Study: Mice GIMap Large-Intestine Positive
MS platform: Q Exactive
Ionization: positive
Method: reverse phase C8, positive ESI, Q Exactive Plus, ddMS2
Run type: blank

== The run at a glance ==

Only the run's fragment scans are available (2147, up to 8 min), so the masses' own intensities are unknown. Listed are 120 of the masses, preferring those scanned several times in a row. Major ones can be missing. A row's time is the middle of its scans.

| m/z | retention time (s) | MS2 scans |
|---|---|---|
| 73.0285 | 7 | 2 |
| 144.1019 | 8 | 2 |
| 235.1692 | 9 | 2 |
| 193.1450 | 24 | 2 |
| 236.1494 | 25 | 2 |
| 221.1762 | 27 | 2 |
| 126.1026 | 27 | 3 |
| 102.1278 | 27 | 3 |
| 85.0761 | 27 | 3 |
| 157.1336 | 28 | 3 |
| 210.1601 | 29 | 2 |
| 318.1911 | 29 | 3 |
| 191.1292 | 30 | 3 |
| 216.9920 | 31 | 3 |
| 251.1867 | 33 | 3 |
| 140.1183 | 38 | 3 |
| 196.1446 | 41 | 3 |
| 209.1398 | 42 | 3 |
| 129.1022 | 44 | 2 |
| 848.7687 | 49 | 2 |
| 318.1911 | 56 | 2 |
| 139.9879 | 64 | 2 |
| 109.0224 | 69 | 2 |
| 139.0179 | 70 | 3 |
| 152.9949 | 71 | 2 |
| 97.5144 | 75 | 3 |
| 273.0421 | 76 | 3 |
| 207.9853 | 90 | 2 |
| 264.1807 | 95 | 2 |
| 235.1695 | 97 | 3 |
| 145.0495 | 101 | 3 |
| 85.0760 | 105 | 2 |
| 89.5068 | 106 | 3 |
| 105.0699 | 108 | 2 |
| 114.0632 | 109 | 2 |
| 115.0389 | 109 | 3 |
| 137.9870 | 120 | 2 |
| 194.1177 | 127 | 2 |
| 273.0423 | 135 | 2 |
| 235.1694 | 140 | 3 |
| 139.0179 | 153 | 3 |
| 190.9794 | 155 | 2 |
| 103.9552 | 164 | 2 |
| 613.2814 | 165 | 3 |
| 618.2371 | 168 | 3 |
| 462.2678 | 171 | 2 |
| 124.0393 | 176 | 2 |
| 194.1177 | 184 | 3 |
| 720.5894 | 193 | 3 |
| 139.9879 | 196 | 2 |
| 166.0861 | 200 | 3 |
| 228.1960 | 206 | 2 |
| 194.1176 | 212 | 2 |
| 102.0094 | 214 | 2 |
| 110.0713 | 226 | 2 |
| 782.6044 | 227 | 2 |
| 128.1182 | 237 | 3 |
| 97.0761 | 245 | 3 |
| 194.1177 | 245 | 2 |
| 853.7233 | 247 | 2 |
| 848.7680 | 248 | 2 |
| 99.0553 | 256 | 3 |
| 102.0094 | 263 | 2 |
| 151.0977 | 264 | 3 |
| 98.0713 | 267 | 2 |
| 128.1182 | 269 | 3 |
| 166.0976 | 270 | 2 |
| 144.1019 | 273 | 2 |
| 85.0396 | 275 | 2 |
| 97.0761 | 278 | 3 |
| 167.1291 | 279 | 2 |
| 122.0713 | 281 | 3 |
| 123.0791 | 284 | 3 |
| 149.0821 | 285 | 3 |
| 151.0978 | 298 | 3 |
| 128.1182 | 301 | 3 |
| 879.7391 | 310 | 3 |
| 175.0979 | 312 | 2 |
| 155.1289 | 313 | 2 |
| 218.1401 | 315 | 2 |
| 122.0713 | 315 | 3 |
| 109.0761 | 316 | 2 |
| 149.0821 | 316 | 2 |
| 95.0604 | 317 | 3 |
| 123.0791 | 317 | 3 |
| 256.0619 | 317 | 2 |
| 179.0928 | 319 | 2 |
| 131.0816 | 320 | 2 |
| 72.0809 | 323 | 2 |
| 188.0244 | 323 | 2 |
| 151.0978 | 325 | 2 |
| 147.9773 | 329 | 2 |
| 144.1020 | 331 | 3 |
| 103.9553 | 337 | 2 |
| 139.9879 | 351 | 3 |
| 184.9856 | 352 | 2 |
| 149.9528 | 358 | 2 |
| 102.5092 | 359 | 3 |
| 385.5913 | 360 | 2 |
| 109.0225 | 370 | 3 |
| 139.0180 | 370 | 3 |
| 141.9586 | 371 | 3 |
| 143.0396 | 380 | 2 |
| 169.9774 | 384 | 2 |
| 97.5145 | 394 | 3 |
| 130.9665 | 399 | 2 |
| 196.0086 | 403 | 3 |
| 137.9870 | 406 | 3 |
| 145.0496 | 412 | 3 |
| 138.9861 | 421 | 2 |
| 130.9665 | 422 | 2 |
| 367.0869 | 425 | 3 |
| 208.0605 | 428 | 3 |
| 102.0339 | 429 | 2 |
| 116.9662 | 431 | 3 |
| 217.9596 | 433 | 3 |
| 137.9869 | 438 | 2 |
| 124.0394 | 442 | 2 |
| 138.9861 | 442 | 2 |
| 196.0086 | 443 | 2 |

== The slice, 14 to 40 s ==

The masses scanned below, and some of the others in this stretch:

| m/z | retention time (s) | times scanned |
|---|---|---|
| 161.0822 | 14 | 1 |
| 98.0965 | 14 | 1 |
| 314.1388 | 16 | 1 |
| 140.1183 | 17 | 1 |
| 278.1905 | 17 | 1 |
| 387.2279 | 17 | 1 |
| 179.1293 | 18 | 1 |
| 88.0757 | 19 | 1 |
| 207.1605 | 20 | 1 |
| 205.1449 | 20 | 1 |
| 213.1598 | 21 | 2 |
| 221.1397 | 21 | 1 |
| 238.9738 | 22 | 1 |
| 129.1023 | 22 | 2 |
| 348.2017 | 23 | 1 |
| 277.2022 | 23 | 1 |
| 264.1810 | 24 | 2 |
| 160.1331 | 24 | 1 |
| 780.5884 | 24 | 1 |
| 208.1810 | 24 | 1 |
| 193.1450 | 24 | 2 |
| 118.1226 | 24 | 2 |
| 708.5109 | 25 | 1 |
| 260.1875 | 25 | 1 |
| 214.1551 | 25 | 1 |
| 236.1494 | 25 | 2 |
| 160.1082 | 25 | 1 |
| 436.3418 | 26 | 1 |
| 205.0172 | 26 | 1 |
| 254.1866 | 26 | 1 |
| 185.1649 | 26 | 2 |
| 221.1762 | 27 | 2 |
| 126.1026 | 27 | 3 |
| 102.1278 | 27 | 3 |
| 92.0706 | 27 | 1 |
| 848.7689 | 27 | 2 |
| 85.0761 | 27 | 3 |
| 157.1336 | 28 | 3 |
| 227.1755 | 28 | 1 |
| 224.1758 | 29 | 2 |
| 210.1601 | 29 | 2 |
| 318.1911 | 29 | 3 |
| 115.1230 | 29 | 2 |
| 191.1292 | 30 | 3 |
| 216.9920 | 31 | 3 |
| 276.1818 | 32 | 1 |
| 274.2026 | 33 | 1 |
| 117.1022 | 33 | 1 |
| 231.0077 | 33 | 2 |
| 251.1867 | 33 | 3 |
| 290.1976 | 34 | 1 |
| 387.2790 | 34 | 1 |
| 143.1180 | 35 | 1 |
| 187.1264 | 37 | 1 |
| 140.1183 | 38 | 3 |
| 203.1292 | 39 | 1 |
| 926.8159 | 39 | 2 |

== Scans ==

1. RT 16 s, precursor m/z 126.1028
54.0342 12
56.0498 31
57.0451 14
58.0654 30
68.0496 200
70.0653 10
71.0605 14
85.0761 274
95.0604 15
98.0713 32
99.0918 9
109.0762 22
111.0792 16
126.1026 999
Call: The ion is C6H12N3+.
Assigned peaks: 126.1026 = C6H12N3+ (precursor) | 109.0762 = C6H9N2+ | 98.0713 = C4H8N3+ | 95.0604 = C5H7N2+ | 85.0761 = C4H9N2+ | 71.0605 = C3H7N2+ | 68.0496 = C4H6N+ | 58.0654 = C3H8N+ | 57.0451 = C2H5N2+ | 56.0498 = C3H6N+ | 54.0342 = C3H4N+

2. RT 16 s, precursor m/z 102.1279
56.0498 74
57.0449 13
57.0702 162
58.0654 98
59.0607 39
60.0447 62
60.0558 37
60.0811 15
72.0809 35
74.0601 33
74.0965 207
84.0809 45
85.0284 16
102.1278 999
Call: Tentatively Triethylamine, CCN(CC)CC (C6H15N, [M+H]+). Likely class: Organonitrogen compounds.
Chance of each structure for C6H15N [M+H]+: Triethylamine, CCN(CC)CC: 59% | N,N-dimethylbutylamine, CCCCN(C)C: 4% | hexylamine, CCCCCCN: 3% | none of these: 34%
Assigned peaks: 102.1278 = C6H16N+ (precursor) | 74.0965 = C4H12N+ | 72.0809 = C4H10N+ | 60.0811 = C3H10N+ | 58.0654 = C3H8N+ | 57.0702 = C4H9+

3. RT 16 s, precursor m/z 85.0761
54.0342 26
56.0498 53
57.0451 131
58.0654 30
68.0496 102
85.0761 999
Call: The ion is C4H9N2+.
Assigned peaks: 85.0761 = C4H9N2+ (precursor) | 68.0496 = C4H6N+ | 58.0654 = C3H8N+ | 57.0451 = C2H5N2+ | 56.0498 = C3H6N+ | 54.0342 = C3H4N+

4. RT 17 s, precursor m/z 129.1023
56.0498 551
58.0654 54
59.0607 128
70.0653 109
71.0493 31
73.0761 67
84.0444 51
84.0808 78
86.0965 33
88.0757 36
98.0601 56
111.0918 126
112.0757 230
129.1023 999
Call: Likely formula C6H12N2O ([M+H]+, ion C6H13N2O+).
Assigned peaks: 129.1023 = C6H13N2O+ (precursor) | 112.0757 = C6H10NO+ | 111.0918 = C6H11N2+ | 98.0601 = C5H8NO+ | 88.0757 = C4H10NO+ | 86.0965 = C5H12N+ | 84.0808 = C5H10N+ | 84.0444 = C4H6NO+ | 73.0761 = C3H9N2+ | 71.0493 = C4H7O+ | 70.0653 = C4H8N+ | 59.0607 = C2H7N2+ | 58.0654 = C3H8N+ | 56.0498 = C3H6N+

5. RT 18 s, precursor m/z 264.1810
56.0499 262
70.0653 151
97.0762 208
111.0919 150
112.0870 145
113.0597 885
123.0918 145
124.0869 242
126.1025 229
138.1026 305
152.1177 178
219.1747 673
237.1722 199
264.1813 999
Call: Low-mass fragments fit 152.1177 C8H14N3+, 138.1026 C7H12N3+, 126.1025 C6H12N3+, 124.0869 C6H10N3+, 123.0918 C7H11N2+, 112.0870 C5H10N3+, 111.0919 C6H11N2+, 97.0762 C5H9N2+, 70.0653 C4H8N+, 56.0499 C3H6N+. Often a marker: 70.0653 (proline immonium); isomers are possible.

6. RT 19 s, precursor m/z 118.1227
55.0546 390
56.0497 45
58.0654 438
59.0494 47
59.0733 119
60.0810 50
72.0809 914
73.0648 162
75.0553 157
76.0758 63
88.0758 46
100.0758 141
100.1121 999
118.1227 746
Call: [M+H]+ of C6H15NO, probably N,N-Diethylethanolamine, CCN(CC)CCO. Likely class: Organonitrogen compounds.
Chance of each structure for C6H15NO [M+H]+: N,N-Diethylethanolamine, CCN(CC)CCO: 78% | none of these: 22%
Assigned peaks: 118.1227 = C6H16NO+ (precursor) | 100.1121 = C6H14N+ | 88.0758 = C4H10NO+ | 76.0758 = C3H10NO+ | 73.0648 = C4H9O+ | 72.0809 = C4H10N+ | 60.0810 = C3H10N+ | 59.0494 = C3H7O+ | 58.0654 = C3H8N+ | 56.0497 = C3H6N+ | 55.0546 = C4H7+

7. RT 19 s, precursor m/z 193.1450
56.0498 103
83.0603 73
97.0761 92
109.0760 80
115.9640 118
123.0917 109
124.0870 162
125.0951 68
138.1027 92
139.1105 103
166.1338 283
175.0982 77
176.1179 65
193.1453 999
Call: Tentative composition C10H17N4+. The call may need more than this one scan.
Assigned peaks: 193.1453 = C10H17N4+ (precursor) | 176.1179 = C10H14N3+ | 166.1338 = C9H16N3+ | 138.1027 = C7H12N3+ | 124.0870 = C6H10N3+ | 123.0917 = C7H11N2+ | 109.0760 = C6H9N2+ | 97.0761 = C5H9N2+ | 83.0603 = C4H7N2+ | 56.0498 = C3H6N+

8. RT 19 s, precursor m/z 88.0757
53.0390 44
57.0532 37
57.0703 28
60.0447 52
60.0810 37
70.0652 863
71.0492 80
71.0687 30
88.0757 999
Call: Likely formula C4H9NO ([M+H]+, ion C4H10NO+).
Chance of each structure for C4H9NO [M+H]+: 2-(1-Aziridinyl)ethanol, OCCN1CC1: 9% | pyrrolidin-3-ol, OC1CCNC1: 4% | none of these: 87%
Assigned peaks: 88.0757 = C4H10NO+ (precursor) | 71.0492 = C4H7O+ | 70.0652 = C4H8N+ | 60.0810 = C3H10N+ | 60.0447 = C2H6NO+ | 53.0390 = C4H5+

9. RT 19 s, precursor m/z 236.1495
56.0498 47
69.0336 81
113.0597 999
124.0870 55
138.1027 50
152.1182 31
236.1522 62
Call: The ion is C10H22NO5+. This ion alone may not settle the call.
Assigned peaks: 113.0597 = C6H9O2+ | 69.0336 = C4H5O+

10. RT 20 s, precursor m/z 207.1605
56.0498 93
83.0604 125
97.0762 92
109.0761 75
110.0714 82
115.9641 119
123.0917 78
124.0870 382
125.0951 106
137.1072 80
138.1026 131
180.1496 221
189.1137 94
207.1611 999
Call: The ion is best explained as C11H19N4+.
Assigned peaks: 207.1611 = C11H19N4+ (precursor) | 180.1496 = C10H18N3+ | 138.1026 = C7H12N3+ | 137.1072 = C8H13N2+ | 124.0870 = C6H10N3+ | 123.0917 = C7H11N2+ | 110.0714 = C5H8N3+ | 109.0761 = C6H9N2+ | 97.0762 = C5H9N2+ | 83.0604 = C4H7N2+ | 56.0498 = C3H6N+

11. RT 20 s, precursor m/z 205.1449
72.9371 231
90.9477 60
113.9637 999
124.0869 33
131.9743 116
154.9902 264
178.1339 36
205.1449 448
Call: Likely inorganic or metal-containing ion.

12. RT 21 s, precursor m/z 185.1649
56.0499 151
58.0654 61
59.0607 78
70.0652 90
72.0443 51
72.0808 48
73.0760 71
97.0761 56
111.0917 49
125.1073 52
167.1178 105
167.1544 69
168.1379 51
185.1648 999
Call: Tentative composition C10H21N2O+.
Assigned peaks: 185.1648 = C10H21N2O+ (precursor) | 168.1379 = C10H18NO+ | 167.1544 = C10H19N2+ | 125.1073 = C7H13N2+ | 111.0917 = C6H11N2+ | 97.0761 = C5H9N2+ | 73.0760 = C3H9N2+ | 72.0808 = C4H10N+ | 72.0443 = C3H6NO+ | 70.0652 = C4H8N+ | 59.0607 = C2H7N2+ | 58.0654 = C3H8N+ | 56.0499 = C3H6N+

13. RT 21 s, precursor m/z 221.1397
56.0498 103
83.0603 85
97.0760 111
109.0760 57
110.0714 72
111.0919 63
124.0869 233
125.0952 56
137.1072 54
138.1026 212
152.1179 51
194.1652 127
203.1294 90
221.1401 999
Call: Mass differences fit H2O to 203.1294. Low-mass fragments fit 152.1179 C8H14N3+, 138.1026 C7H12N3+, 137.1072 C8H13N2+, 124.0869 C6H10N3+, 111.0919 C6H11N2+, 110.0714 C5H8N3+, 109.0760 C6H9N2+, 97.0760 C5H9N2+, 83.0603 C4H7N2+, 56.0498 C3H6N+. Often a marker: 110.0714 (histidine immonium); isomers are possible.

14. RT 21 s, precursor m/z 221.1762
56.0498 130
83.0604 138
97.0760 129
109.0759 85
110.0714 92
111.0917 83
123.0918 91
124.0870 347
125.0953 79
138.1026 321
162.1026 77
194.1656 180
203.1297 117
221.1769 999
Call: Tentative composition C12H21N4+.
Assigned peaks: 221.1769 = C12H21N4+ (precursor) | 194.1656 = C11H20N3+ | 162.1026 = C9H12N3+ | 138.1026 = C7H12N3+ | 124.0870 = C6H10N3+ | 123.0918 = C7H11N2+ | 111.0917 = C6H11N2+ | 110.0714 = C5H8N3+ | 109.0759 = C6H9N2+ | 97.0760 = C5H9N2+ | 83.0604 = C4H7N2+ | 56.0498 = C3H6N+

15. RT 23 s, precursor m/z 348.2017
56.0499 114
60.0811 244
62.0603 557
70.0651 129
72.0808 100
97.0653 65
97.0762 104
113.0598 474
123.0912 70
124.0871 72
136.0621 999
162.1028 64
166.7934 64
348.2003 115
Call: Low-mass fragments fit 162.1028 C9H12N3+, 136.0621 C5H6N5+, 124.0871 C6H10N3+, 123.0912 C7H11N2+, 113.0598 C6H9O2+, 97.0762 C5H9N2+, 97.0653 C6H9O+, 72.0808 C4H10N+, 70.0651 C4H8N+, 62.0603 C2H8NO+, 60.0811 C3H10N+, 56.0499 C3H6N+. Often a marker: 136.0621 (protonated adenine); isomers are possible.

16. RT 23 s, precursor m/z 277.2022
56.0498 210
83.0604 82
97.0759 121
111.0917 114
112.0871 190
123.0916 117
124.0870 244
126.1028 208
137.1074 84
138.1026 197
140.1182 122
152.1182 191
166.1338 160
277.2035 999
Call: Best formula C15H24N4O as [M+H]+; not identified further.
Assigned peaks: 277.2035 = C15H25N4O+ (precursor) | 166.1338 = C9H16N3+ | 152.1182 = C8H14N3+ | 140.1182 = C7H14N3+ | 138.1026 = C7H12N3+ | 137.1074 = C8H13N2+ | 126.1028 = C6H12N3+ | 124.0870 = C6H10N3+ | 123.0916 = C7H11N2+ | 112.0871 = C5H10N3+ | 111.0917 = C6H11N2+ | 97.0759 = C5H9N2+ | 83.0604 = C4H7N2+ | 56.0498 = C3H6N+

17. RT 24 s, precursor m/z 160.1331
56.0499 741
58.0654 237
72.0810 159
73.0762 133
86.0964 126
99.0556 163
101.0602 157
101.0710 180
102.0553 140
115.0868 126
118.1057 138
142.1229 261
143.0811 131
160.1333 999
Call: The ion is C8H18NO2+.
Assigned peaks: 160.1333 = C8H18NO2+ (precursor) | 142.1229 = C8H16NO+ | 102.0553 = C4H8NO2+ | 101.0602 = C5H9O2+ | 86.0964 = C5H12N+ | 72.0810 = C4H10N+ | 58.0654 = C3H8N+ | 56.0499 = C3H6N+

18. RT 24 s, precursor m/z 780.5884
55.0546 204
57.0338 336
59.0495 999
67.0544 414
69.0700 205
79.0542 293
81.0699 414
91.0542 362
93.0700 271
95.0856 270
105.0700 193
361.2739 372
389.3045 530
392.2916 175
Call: Lipid PE O-40:5 (C45H82NO7P, [M+H]+); chains and positions are not fixed.
Assigned peaks: 392.2916 = C20H43NO4P+ | 389.3045 = C25H41O3+ | 361.2739 = C23H37O3+ | 105.0700 = C8H9+ | 95.0856 = C7H11+ | 93.0700 = C7H9+ | 91.0542 = C7H7+ | 81.0699 = C6H9+ | 79.0542 = C6H7+ | 69.0700 = C5H9+ | 67.0544 = C5H7+ | 59.0495 = C3H7O+ | 57.0338 = C3H5O+ | 55.0546 = C4H7+

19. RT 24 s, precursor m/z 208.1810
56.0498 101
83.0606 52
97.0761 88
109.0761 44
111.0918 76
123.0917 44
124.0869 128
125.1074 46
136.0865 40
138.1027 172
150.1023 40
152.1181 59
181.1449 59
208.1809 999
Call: Tentative composition C12H22N3+.
Assigned peaks: 208.1809 = C12H22N3+ (precursor) | 152.1181 = C8H14N3+ | 150.1023 = C8H12N3+ | 138.1027 = C7H12N3+ | 136.0865 = C7H10N3+ | 125.1074 = C7H13N2+ | 124.0869 = C6H10N3+ | 123.0917 = C7H11N2+ | 111.0918 = C6H11N2+ | 109.0761 = C6H9N2+ | 97.0761 = C5H9N2+ | 83.0606 = C4H7N2+ | 56.0498 = C3H6N+

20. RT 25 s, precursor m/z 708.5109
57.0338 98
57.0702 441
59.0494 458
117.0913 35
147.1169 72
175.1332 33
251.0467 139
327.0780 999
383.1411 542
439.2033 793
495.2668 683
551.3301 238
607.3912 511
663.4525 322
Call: Mass differences fit C2H7N to 663.4525. Low-mass fragments fit 147.1169 C11H15+, 59.0494 C3H7O+, 57.0702 C4H9+, 57.0338 C3H5O+.

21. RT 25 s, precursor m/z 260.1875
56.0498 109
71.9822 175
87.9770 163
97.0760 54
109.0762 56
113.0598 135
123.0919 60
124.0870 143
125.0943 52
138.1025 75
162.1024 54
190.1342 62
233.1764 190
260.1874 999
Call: Mass differences fit HCN to 233.1764. Low-mass fragments fit 162.1024 C9H12N3+, 138.1025 C7H12N3+, 124.0870 C6H10N3+, 123.0919 C7H11N2+, 113.0598 C6H9O2+, 109.0762 C6H9N2+, 97.0760 C5H9N2+, 56.0498 C3H6N+.

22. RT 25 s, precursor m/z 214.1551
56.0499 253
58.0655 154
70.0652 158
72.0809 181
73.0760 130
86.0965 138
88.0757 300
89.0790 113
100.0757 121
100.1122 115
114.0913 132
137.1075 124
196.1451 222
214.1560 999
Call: Tentative composition C10H20N3O2+.
Assigned peaks: 214.1560 = C10H20N3O2+ (precursor) | 196.1451 = C10H18N3O+ | 137.1075 = C8H13N2+ | 114.0913 = C6H12NO+ | 100.1122 = C6H14N+ | 100.0757 = C5H10NO+ | 88.0757 = C4H10NO+ | 86.0965 = C5H12N+ | 73.0760 = C3H9N2+ | 72.0809 = C4H10N+ | 70.0652 = C4H8N+ | 58.0655 = C3H8N+ | 56.0499 = C3H6N+

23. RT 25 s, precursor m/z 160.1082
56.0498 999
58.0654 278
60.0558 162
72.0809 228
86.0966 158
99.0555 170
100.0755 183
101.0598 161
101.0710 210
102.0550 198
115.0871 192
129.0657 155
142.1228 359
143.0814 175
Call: Likely formula C6H13N3O2 ([M+H]+, ion C6H14N3O2+).
Assigned peaks: 143.0814 = C6H11N2O2+ | 129.0657 = C5H9N2O2+ | 115.0871 = C5H11N2O+ | 102.0550 = C4H8NO2+ | 101.0710 = C4H9N2O+ | 101.0598 = C5H9O2+ | 100.0755 = C5H10NO+ | 99.0555 = C4H7N2O+ | 86.0966 = C5H12N+ | 72.0809 = C4H10N+ | 58.0654 = C3H8N+ | 56.0498 = C3H6N+

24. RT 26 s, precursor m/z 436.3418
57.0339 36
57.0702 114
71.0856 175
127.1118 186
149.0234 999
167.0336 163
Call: Likely formula C26H42O4 ([M+NH4]+, ion C26H46NO4+). Likely class: Benzene and substituted derivatives.
Chance of each structure for C26H42O4 [M+NH4]+: Dinonyl phthalate, CCCCCCCCCOC(=O)c1ccccc1C(=O)OCCCCCCCCC: 11% | Octyl decyl phthalate, CCCCCCCCCCOC(=O)c1ccccc1C(=O)OCCCCCCCC: 5% | 1-O-heptyl 2-O-undecyl benzene-1,2-dicarboxylate, CCCCCCCCCCCOC(=O)c1ccccc1C(=O)OCCCCCCC: 4% | bis(2-ethylheptyl) benzene-1,2-dicarboxylate, CCCCCC(CC)COC(=O)c1ccccc1C(=O)OCC(CC)CCCCC: 3% | none of these: 77%
Assigned peaks: 167.0336 = C8H7O4+ | 149.0234 = C8H5O3+ | 127.1118 = C8H15O+ | 71.0856 = C5H11+ | 57.0702 = C4H9+

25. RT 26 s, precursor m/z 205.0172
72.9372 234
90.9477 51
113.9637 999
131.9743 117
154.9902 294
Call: Likely inorganic or metal-containing ion.

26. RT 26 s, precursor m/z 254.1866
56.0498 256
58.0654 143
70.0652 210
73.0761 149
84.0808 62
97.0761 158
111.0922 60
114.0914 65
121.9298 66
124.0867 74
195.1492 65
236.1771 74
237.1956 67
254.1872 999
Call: Tentative composition C13H24N3O2+.
Chance of each structure for C13H23N3O2 [M+H]+: CCN1CC2(C1)CN(C(C)=O)CC1CC(O)CN12: 4% | CCN1CC2CC(O)CN2C2(C1)CN(C(C)=O)C2: 4% | CN1CC2COCCN2C2(C1)CN(C1COC1)C2: 3% | none of these: 89%
Assigned peaks: 254.1872 = C13H24N3O2+ (precursor) | 195.1492 = C11H19N2O+ | 124.0867 = C6H10N3+ | 114.0914 = C6H12NO+ | 111.0922 = C6H11N2+ | 97.0761 = C5H9N2+ | 84.0808 = C5H10N+ | 73.0761 = C3H9N2+ | 70.0652 = C4H8N+ | 58.0654 = C3H8N+ | 56.0498 = C3H6N+

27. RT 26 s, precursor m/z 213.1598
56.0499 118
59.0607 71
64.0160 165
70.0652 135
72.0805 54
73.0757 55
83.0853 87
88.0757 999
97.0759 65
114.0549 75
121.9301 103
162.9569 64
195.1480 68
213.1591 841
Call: Likely formula C11H20N2O2 ([M+H]+, ion C11H21N2O2+). This scan alone may not settle the call.
Assigned peaks: 213.1591 = C11H21N2O2+ (precursor) | 114.0549 = C5H8NO2+ | 97.0759 = C5H9N2+ | 88.0757 = C4H10NO+ | 83.0853 = C6H11+ | 73.0757 = C3H9N2+ | 72.0805 = C4H10N+ | 70.0652 = C4H8N+ | 59.0607 = C2H7N2+ | 56.0499 = C3H6N+

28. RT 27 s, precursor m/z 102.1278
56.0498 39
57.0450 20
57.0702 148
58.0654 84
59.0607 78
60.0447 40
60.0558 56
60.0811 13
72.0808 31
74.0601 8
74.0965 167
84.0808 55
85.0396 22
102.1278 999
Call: Tentatively Triethylamine, CCN(CC)CC (C6H15N, [M+H]+). Likely class: Organonitrogen compounds.
Chance of each structure for C6H15N [M+H]+: Triethylamine, CCN(CC)CC: 59% | N,N-dimethylbutylamine, CCCCN(C)C: 4% | hexylamine, CCCCCCN: 3% | none of these: 34%
Assigned peaks: 102.1278 = C6H16N+ (precursor) | 74.0965 = C4H12N+ | 72.0808 = C4H10N+ | 60.0811 = C3H10N+ | 58.0654 = C3H8N+ | 57.0702 = C4H9+

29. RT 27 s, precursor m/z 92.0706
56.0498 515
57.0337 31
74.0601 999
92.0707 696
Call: Tentatively Serinol, NC(CO)CO (C3H9NO2, [M+H]+). Likely class: Organooxygen compounds.
Chance of each structure for C3H9NO2 [M+H]+: Serinol, NC(CO)CO: 63% | 3-aminopropane-1,2-diol, NCC(O)CO: 21% | none of these: 16%
Assigned peaks: 92.0707 = C3H10NO2+ (precursor) | 74.0601 = C3H8NO+ | 56.0498 = C3H6N+

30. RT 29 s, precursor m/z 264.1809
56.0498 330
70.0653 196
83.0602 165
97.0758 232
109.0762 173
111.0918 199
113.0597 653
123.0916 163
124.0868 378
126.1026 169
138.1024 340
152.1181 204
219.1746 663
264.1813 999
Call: Low-mass fragments fit 152.1181 C8H14N3+, 138.1024 C7H12N3+, 126.1026 C6H12N3+, 124.0868 C6H10N3+, 123.0916 C7H11N2+, 111.0918 C6H11N2+, 109.0762 C6H9N2+, 97.0758 C5H9N2+, 83.0602 C4H7N2+, 70.0653 C4H8N+, 56.0498 C3H6N+. Often a marker: 70.0653 (proline immonium); isomers are possible.

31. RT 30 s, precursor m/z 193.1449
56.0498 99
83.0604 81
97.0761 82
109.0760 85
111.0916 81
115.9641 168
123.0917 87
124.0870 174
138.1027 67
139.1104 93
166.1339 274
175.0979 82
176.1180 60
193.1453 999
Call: Tentative composition C10H17N4+. The call may need more than this one scan.
Assigned peaks: 193.1453 = C10H17N4+ (precursor) | 176.1180 = C10H14N3+ | 166.1339 = C9H16N3+ | 138.1027 = C7H12N3+ | 124.0870 = C6H10N3+ | 123.0917 = C7H11N2+ | 111.0916 = C6H11N2+ | 109.0760 = C6H9N2+ | 97.0761 = C5H9N2+ | 83.0604 = C4H7N2+ | 56.0498 = C3H6N+

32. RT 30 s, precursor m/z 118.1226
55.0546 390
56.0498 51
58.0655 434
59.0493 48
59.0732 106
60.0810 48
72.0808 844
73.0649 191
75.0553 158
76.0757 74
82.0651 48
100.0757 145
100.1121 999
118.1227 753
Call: [M+H]+ of C6H15NO, probably N,N-Diethylethanolamine, CCN(CC)CCO. Likely class: Organonitrogen compounds.
Chance of each structure for C6H15NO [M+H]+: N,N-Diethylethanolamine, CCN(CC)CCO: 77% | none of these: 23%
Assigned peaks: 118.1227 = C6H16NO+ (precursor) | 100.1121 = C6H14N+ | 76.0757 = C3H10NO+ | 73.0649 = C4H9O+ | 72.0808 = C4H10N+ | 60.0810 = C3H10N+ | 59.0493 = C3H7O+ | 58.0655 = C3H8N+ | 56.0498 = C3H6N+ | 55.0546 = C4H7+

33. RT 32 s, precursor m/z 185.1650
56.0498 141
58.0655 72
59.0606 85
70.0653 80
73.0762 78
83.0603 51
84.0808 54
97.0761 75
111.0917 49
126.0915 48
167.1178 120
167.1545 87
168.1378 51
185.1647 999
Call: Tentative composition C10H21N2O+.
Assigned peaks: 185.1647 = C10H21N2O+ (precursor) | 168.1378 = C10H18NO+ | 167.1545 = C10H19N2+ | 126.0915 = C7H12NO+ | 111.0917 = C6H11N2+ | 97.0761 = C5H9N2+ | 84.0808 = C5H10N+ | 83.0603 = C4H7N2+ | 73.0762 = C3H9N2+ | 70.0653 = C4H8N+ | 59.0606 = C2H7N2+ | 58.0655 = C3H8N+ | 56.0498 = C3H6N+

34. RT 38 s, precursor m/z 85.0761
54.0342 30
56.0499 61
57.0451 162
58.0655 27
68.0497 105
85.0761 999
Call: The ion is C4H9N2+.
Assigned peaks: 85.0761 = C4H9N2+ (precursor) | 68.0497 = C4H6N+ | 58.0655 = C3H8N+ | 57.0451 = C2H5N2+ | 56.0499 = C3H6N+ | 54.0342 = C3H4N+

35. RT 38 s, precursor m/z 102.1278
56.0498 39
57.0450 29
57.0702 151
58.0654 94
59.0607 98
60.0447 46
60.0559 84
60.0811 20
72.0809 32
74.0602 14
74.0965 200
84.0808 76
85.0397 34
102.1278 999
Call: Tentatively Triethylamine, CCN(CC)CC (C6H15N, [M+H]+). Likely class: Organonitrogen compounds.
Chance of each structure for C6H15N [M+H]+: Triethylamine, CCN(CC)CC: 59% | N,N-dimethylbutylamine, CCCCN(C)C: 4% | hexylamine, CCCCCCN: 3% | none of these: 34%
Assigned peaks: 102.1278 = C6H16N+ (precursor) | 74.0965 = C4H12N+ | 72.0809 = C4H10N+ | 60.0811 = C3H10N+ | 58.0654 = C3H8N+ | 57.0702 = C4H9+

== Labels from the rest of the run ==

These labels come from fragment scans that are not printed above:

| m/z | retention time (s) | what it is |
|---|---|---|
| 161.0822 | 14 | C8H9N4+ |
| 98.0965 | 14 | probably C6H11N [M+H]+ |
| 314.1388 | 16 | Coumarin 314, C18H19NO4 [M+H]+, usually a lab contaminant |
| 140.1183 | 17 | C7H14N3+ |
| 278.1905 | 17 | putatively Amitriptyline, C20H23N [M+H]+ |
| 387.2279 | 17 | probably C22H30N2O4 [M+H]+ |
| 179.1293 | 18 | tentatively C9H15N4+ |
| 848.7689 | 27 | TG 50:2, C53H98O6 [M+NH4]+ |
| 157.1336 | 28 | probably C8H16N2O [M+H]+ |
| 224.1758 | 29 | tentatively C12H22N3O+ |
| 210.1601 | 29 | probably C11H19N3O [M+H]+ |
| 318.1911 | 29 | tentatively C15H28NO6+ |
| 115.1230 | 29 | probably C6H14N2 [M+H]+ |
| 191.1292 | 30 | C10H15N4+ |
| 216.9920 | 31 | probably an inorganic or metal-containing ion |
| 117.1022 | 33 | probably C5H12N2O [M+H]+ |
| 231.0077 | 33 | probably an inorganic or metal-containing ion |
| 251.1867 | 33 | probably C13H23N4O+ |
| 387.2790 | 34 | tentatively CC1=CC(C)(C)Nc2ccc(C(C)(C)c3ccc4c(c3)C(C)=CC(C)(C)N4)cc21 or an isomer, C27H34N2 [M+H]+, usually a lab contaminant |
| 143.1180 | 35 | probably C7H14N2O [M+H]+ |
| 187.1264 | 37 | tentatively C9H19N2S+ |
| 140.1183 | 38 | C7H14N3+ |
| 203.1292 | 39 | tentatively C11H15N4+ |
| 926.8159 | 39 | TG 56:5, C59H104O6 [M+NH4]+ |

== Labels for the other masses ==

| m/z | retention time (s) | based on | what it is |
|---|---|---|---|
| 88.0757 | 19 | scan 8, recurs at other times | probably C4H9NO [M+H]+ (perhaps background, or a peak's tail) |
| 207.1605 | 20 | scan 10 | C11H19N4+ |
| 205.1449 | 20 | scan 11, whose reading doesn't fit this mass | unlabelled |
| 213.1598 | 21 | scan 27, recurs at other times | probably C11H20N2O2 [M+H]+ (perhaps background, or a peak's tail) |
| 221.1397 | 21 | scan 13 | unlabelled |
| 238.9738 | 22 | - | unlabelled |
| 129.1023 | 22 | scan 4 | probably C6H12N2O [M+H]+ |
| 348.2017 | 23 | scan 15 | unlabelled |
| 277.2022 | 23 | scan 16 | probably C15H24N4O [M+H]+ |
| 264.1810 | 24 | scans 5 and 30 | unlabelled |
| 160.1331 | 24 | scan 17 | C8H18NO2+ |
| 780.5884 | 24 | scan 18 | PE O-40:5, C45H82NO7P [M+H]+ |
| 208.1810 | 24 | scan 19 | tentatively C12H22N3+ |
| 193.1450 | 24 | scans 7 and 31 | tentatively C10H17N4+ |
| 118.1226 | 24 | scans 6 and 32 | likely N,N-Diethylethanolamine, C6H15NO [M+H]+, usually a lab contaminant |
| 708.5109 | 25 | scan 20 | unlabelled |
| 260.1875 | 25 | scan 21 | unlabelled |
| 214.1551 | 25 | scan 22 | tentatively C10H20N3O2+ |
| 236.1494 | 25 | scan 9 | probably C10H22NO5+ |
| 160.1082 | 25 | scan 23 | probably C6H13N3O2 [M+H]+ |
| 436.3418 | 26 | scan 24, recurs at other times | probably C26H42O4 [M+NH4]+ (perhaps background, or a peak's tail) |
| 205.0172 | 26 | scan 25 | probably an inorganic or metal-containing ion |
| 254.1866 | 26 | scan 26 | tentatively C13H24N3O2+ |
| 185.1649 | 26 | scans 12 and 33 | tentatively C10H21N2O+ |
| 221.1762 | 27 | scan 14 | tentatively C12H21N4+ |
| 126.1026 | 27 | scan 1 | C6H12N3+ |
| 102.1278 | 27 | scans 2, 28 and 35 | tentatively Triethylamine, C6H15N [M+H]+, usually a lab contaminant |
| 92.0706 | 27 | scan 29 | tentatively Serinol, C3H9NO2 [M+H]+ |
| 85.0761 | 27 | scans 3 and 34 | C4H9N2+ |
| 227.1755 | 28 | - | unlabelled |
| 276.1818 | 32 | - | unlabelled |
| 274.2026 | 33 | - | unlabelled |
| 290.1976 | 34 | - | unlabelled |